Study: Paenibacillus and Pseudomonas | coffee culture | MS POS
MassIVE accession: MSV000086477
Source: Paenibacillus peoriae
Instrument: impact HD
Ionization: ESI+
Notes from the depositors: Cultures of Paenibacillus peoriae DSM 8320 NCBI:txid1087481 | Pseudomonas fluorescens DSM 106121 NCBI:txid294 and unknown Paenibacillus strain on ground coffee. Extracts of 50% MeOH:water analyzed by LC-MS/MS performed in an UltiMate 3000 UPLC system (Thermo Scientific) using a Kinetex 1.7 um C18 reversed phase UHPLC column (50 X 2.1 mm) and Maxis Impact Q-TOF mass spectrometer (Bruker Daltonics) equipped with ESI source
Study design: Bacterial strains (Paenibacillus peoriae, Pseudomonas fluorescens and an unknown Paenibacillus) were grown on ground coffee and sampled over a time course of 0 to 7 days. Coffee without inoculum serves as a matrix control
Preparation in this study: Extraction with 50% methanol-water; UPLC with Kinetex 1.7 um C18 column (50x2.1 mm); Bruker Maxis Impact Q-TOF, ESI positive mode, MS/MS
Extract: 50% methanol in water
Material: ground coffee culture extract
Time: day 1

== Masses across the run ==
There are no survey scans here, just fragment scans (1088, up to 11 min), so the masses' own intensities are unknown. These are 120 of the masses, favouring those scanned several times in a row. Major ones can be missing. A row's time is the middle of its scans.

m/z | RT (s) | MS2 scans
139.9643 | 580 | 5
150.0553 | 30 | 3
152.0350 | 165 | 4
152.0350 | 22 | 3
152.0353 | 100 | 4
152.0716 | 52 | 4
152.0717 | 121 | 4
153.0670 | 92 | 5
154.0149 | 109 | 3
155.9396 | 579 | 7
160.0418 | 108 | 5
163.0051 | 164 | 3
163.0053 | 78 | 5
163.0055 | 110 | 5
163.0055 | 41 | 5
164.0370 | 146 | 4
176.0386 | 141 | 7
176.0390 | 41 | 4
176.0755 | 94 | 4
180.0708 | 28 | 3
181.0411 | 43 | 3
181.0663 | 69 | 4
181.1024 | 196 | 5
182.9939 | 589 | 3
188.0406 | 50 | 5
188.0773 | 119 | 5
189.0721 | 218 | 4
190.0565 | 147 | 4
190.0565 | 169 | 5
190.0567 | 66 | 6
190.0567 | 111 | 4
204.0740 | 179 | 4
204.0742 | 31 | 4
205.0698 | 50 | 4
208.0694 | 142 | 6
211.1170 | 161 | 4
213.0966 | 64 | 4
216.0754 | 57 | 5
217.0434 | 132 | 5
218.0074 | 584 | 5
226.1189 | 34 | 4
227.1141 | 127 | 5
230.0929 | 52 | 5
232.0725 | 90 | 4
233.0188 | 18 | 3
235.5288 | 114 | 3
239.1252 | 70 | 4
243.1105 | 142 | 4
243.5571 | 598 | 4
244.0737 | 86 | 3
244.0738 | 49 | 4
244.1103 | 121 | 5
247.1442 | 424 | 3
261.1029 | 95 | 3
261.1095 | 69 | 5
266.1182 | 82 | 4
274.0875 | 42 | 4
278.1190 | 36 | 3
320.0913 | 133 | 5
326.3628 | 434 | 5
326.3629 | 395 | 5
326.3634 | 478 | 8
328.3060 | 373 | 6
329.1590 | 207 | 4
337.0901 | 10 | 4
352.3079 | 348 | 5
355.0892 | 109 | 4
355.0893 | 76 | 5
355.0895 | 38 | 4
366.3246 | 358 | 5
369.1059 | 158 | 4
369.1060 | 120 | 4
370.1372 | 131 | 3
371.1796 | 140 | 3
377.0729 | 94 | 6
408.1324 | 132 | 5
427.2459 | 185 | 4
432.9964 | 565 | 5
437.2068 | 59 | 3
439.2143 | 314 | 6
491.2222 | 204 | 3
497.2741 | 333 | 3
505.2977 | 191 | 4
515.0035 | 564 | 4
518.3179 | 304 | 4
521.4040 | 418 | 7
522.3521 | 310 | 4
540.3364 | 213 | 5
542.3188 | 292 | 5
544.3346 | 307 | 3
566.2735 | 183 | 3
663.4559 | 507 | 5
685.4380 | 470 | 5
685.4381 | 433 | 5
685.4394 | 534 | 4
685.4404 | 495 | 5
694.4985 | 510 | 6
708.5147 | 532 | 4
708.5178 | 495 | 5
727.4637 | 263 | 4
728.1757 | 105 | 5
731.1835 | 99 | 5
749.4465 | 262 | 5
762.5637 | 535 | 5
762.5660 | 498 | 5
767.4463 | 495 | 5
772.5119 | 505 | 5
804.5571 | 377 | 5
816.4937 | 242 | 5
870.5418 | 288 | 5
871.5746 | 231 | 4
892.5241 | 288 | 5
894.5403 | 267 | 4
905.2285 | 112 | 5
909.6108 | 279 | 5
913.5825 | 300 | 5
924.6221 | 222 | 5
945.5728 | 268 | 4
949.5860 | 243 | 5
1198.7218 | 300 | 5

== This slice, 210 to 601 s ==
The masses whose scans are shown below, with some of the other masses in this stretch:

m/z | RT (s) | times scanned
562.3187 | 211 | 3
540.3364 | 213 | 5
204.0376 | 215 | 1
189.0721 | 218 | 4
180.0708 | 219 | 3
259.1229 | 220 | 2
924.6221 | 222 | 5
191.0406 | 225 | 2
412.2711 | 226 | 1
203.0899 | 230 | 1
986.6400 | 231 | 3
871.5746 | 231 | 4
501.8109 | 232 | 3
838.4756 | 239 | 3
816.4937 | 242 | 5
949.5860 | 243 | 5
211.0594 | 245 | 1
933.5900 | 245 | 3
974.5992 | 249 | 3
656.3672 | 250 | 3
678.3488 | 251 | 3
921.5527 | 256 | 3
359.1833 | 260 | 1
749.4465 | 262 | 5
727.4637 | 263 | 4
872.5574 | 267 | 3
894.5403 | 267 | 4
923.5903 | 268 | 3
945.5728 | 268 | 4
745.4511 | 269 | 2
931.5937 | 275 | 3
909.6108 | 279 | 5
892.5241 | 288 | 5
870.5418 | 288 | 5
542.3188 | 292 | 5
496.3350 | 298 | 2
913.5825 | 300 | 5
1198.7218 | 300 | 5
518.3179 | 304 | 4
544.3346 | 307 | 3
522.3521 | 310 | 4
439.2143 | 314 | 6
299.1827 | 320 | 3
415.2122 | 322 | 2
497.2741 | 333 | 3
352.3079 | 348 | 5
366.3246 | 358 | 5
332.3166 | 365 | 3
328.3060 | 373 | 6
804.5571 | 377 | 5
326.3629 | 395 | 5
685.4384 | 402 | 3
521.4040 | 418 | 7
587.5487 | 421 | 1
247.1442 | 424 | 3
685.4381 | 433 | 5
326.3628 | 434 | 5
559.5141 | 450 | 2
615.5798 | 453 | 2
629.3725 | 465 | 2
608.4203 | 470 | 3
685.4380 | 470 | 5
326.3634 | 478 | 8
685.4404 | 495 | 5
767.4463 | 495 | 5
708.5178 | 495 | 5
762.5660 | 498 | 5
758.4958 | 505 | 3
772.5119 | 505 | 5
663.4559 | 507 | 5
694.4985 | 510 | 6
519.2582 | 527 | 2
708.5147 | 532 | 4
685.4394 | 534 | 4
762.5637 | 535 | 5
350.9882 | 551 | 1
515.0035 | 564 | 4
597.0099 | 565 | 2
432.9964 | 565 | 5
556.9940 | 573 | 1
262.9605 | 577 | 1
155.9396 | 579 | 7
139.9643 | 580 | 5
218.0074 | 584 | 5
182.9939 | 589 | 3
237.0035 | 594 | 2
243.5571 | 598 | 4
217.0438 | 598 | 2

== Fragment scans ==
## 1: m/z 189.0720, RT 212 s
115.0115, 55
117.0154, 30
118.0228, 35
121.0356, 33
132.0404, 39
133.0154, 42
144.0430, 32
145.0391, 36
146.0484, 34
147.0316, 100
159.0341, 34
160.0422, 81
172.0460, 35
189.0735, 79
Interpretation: Precursor loses NH3 to 172.0460.

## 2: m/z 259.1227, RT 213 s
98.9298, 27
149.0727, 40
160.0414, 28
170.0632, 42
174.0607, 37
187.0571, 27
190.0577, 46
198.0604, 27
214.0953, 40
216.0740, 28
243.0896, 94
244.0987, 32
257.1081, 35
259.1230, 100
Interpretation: Ion formula probably C18H15N2+. Some main peaks are unassigned, so the spectrum may be mixed.

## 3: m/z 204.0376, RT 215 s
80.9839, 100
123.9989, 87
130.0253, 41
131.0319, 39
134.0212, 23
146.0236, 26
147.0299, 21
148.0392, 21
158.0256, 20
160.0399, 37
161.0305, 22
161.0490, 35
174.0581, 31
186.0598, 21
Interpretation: Precursor loses HNCO to 161.0305.

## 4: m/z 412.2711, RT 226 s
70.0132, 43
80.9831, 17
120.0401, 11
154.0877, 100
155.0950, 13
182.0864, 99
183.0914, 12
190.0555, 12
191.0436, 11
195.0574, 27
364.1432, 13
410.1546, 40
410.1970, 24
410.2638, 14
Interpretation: Ion formula probably C22H38NO6+. Some main peaks are unassigned, so the spectrum may be mixed.

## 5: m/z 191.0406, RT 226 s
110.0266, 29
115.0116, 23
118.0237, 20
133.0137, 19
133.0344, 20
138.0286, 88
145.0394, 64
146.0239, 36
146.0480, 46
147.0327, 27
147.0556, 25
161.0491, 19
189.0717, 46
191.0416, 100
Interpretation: Reads as calcium adduct ion (CaC6H15O2S+). Estimated probability 0.55.

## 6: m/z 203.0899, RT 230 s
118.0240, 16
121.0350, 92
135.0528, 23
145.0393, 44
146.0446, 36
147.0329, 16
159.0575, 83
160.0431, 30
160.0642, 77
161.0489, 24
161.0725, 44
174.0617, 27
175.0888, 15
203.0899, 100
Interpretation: Not annotated.

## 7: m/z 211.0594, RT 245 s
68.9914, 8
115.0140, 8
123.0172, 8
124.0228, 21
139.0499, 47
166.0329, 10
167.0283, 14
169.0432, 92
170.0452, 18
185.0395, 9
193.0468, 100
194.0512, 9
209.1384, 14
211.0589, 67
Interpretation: Low-mass fragments fit 139.0499 C6H7N2O2+.

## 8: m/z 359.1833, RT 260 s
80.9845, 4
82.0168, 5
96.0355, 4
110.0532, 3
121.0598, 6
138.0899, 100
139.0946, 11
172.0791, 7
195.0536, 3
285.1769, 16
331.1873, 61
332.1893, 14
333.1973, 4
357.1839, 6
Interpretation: Precursor loses CO to 331.1873.

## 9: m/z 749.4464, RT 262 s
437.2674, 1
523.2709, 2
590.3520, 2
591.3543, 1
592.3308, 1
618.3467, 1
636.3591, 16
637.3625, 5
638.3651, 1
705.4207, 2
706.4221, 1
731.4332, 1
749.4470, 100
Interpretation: Candidate ion formulas, none certain: C36H65N2O14+ 0.10.

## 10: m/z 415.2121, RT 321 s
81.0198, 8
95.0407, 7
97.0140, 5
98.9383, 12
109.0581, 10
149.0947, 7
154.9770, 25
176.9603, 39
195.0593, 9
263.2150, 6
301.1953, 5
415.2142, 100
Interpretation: Ion formula probably C24H31O6+. This ion alone may not settle the call.

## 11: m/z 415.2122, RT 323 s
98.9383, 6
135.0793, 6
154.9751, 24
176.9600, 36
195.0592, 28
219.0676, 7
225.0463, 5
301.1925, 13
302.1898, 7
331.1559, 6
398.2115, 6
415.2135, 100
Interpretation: Ion formula probably C24H31O6+. This ion alone may not settle the call.

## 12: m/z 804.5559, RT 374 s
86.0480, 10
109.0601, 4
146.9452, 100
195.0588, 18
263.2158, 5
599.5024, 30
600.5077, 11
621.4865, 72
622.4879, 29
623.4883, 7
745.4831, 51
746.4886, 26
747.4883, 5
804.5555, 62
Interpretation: Ion formula probably C44H80NNaO8P+. Estimated probability 0.82.
Assigned peaks:
- 804.5555 C44H80NNaO8P+ precursor
- 746.4886 C41H72NaO8P+•
- 745.4831 C41H71NaO8P+
- 146.9452 CHNaO5P+

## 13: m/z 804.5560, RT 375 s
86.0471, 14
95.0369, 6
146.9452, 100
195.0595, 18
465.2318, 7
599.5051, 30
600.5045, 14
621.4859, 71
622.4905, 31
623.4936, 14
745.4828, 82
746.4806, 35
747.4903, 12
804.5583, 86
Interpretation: Precursor loses C3H9N to 745.4828. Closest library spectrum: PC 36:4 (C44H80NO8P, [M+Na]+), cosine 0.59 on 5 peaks; too weak to name it.

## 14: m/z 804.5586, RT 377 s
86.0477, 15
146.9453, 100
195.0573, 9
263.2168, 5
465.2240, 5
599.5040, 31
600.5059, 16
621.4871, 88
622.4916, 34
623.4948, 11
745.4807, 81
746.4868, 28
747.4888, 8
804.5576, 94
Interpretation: Ion formula probably C44H80NNaO8P+. Estimated probability 0.82. Class: Glycerophospholipids.
Assigned peaks:
- 804.5576 C44H80NNaO8P+ precursor
- 745.4807 C41H71NaO8P+
- 600.5059 C33H72NNaO4P+
- 146.9453 CHNaO5P+

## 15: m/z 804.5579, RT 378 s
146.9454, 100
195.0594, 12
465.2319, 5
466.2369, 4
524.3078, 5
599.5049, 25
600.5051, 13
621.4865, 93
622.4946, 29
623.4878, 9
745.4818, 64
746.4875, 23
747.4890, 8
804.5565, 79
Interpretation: Ion formula probably C44H80NNaO8P+. Estimated probability 0.82. Class: Glycerophospholipids.
Assigned peaks:
- 804.5565 C44H80NNaO8P+ precursor
- 745.4818 C41H71NaO8P+
- 600.5051 C33H72NNaO4P+
- 524.3078 C26H48NNaO6P+
- 146.9454 CHNaO5P+

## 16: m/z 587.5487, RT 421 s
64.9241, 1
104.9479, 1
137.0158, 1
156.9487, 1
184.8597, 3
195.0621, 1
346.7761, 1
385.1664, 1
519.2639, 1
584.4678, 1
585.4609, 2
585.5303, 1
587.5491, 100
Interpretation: Reads as inorganic or metal-containing ion. This scan alone may not settle the call. Estimated probability 0.78.

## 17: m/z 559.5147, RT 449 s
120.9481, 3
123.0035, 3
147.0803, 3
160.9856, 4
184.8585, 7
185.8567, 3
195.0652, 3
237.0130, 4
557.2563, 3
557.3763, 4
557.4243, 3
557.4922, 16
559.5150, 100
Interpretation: Reads as inorganic or metal-containing ion. This scan alone may not settle the call. Estimated probability 0.74.

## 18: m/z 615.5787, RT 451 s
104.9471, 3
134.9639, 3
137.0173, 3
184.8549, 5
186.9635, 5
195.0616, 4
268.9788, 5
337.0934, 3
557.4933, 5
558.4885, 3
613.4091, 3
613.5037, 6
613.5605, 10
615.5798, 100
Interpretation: Reads as inorganic or metal-containing ion. This scan alone may not settle the call. Estimated probability 0.78.

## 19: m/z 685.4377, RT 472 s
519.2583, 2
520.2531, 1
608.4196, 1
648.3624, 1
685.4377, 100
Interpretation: Ion formula probably C42H63NaO4P+. This ion alone may not settle the call.

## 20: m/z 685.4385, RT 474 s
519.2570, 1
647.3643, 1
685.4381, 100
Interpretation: Ion formula probably C42H63NaO4P+. This ion alone may not settle the call.

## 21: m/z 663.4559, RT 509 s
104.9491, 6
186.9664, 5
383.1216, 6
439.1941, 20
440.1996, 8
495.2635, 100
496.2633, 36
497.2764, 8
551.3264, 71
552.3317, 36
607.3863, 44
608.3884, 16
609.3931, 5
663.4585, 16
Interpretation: Ion formula probably C42H64O4P+. This ion alone may not settle the call. Estimated probability 0.80.
Assigned peaks:
- 663.4585 C42H64O4P+ precursor
- 551.3264 C34H48O4P+
- 495.2635 C30H40O4P+

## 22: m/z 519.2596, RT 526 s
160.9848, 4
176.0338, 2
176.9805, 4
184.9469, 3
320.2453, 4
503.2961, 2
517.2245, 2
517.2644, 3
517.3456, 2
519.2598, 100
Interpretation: Ion formula probably C26H40NaO9+. This scan alone may not settle the call.

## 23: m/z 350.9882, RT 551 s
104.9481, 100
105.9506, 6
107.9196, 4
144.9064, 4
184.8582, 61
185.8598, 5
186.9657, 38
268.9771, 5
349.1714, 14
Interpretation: Reads as inorganic or metal-containing ion. Estimated probability 0.80.

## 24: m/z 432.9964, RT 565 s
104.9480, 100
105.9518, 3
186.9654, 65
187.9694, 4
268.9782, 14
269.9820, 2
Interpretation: Reads as inorganic or metal-containing ion. Estimated probability 0.80.

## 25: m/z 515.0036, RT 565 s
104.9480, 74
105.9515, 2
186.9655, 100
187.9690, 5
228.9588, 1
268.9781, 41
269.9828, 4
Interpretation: Reads as inorganic or metal-containing ion. Estimated probability 0.80.

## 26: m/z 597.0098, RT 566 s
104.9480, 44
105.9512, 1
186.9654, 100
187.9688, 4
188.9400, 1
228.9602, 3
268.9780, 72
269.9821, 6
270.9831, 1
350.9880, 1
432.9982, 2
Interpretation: Reads as inorganic or metal-containing ion. Estimated probability 0.80.

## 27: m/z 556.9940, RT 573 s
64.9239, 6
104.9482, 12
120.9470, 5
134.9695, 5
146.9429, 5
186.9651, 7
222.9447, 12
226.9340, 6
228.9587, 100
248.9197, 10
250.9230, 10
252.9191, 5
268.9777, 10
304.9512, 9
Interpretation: Reads as inorganic or metal-containing ion. Estimated probability 0.80.

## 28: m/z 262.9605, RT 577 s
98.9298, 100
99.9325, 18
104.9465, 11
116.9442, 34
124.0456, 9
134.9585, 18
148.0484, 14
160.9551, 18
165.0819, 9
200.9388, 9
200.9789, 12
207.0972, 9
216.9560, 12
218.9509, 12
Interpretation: Reads as inorganic or metal-containing ion. Estimated probability 0.80.

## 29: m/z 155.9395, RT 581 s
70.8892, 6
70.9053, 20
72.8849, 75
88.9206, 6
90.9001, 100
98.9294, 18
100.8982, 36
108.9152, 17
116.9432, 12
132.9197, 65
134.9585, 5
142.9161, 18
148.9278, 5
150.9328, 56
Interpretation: Reads as inorganic or metal-containing ion. Estimated probability 0.80.

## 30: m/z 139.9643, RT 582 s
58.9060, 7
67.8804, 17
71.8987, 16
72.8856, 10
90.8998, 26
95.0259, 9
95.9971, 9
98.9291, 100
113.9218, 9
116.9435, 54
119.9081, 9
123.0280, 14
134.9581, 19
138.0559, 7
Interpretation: Reads as inorganic or metal-containing ion. Estimated probability 0.80.

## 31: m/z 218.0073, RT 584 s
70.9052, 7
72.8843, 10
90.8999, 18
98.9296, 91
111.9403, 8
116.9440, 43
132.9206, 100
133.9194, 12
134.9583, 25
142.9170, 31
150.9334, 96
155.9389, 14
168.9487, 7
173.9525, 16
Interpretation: Reads as inorganic or metal-containing ion. Estimated probability 0.80.

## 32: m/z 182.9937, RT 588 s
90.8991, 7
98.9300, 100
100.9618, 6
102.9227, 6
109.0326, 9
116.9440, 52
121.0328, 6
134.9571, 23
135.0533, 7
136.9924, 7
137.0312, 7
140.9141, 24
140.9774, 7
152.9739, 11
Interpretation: Reads as inorganic or metal-containing ion. Estimated probability 0.80.

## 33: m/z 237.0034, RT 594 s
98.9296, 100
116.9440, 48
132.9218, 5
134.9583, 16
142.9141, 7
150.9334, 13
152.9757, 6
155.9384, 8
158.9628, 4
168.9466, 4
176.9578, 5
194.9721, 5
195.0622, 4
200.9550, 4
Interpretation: Reads as inorganic or metal-containing ion. Estimated probability 0.80.

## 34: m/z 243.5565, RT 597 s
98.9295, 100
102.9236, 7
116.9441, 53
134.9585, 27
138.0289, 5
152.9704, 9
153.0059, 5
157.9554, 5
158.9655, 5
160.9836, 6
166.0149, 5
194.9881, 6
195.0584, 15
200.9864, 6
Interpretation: Reads as inorganic or metal-containing ion. Estimated probability 0.80.

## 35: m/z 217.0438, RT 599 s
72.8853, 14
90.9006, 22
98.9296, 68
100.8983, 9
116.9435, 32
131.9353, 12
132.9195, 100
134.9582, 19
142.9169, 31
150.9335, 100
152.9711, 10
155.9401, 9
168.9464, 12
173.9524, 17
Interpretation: Reads as inorganic or metal-containing ion. Estimated probability 0.80.

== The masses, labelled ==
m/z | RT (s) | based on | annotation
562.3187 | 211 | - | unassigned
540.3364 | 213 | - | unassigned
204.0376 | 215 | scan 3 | unassigned
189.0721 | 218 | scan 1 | unassigned
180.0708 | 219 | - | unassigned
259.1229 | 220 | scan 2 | tentatively C18H15N2+ (the spectrum may be mixed)
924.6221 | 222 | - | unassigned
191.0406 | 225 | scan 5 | probably a calcium adduct ion
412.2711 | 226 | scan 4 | tentatively C22H38NO6+ (the spectrum may be mixed)
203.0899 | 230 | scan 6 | unassigned
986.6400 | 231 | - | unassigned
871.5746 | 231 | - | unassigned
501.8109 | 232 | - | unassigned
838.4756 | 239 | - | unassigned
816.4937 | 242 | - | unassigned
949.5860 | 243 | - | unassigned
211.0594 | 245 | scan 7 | unassigned
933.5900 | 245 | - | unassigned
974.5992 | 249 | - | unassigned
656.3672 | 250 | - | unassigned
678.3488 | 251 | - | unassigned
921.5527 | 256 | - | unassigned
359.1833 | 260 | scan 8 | unassigned
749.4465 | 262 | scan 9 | unassigned
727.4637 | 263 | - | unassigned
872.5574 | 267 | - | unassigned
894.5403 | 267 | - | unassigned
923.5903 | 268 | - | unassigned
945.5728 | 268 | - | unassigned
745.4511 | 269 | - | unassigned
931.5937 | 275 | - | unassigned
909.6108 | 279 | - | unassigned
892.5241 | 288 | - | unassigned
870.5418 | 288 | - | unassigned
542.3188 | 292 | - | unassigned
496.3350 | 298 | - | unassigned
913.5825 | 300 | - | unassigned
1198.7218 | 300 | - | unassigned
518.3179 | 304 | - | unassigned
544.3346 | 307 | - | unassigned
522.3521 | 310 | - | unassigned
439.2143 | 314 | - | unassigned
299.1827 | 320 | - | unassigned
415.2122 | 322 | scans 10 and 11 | tentatively C24H31O6+
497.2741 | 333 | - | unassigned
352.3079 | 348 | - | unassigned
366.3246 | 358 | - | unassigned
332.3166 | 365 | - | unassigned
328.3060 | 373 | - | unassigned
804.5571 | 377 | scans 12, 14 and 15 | tentatively C44H80NNaO8P+
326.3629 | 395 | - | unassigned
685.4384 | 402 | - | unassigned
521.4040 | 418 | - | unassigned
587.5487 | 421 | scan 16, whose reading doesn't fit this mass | unassigned
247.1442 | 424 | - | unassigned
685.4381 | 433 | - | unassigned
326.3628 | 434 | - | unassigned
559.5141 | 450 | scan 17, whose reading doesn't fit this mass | unassigned
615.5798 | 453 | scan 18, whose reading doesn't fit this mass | unassigned
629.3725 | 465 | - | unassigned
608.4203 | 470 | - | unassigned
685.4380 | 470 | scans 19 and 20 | tentatively C42H63NaO4P+
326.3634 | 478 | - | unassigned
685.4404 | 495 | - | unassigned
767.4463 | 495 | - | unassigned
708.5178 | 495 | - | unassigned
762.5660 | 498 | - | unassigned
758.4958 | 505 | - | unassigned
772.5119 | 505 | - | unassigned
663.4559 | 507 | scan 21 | tentatively C42H64O4P+
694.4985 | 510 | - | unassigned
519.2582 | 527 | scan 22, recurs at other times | tentatively C26H40NaO9+ (perhaps background, or a peak's tail)
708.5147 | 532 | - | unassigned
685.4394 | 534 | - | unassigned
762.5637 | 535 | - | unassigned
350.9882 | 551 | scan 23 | probably an inorganic or metal-containing ion
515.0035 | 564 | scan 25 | probably an inorganic or metal-containing ion
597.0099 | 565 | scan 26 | probably an inorganic or metal-containing ion
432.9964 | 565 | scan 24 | probably an inorganic or metal-containing ion
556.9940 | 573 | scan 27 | probably an inorganic or metal-containing ion
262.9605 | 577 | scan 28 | probably an inorganic or metal-containing ion
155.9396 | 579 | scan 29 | probably an inorganic or metal-containing ion
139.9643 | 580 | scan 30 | probably an inorganic or metal-containing ion
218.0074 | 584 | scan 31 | probably an inorganic or metal-containing ion
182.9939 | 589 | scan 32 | probably an inorganic or metal-containing ion
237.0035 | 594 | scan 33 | probably an inorganic or metal-containing ion
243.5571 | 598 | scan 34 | probably an inorganic or metal-containing ion
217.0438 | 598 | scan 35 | probably an inorganic or metal-containing ion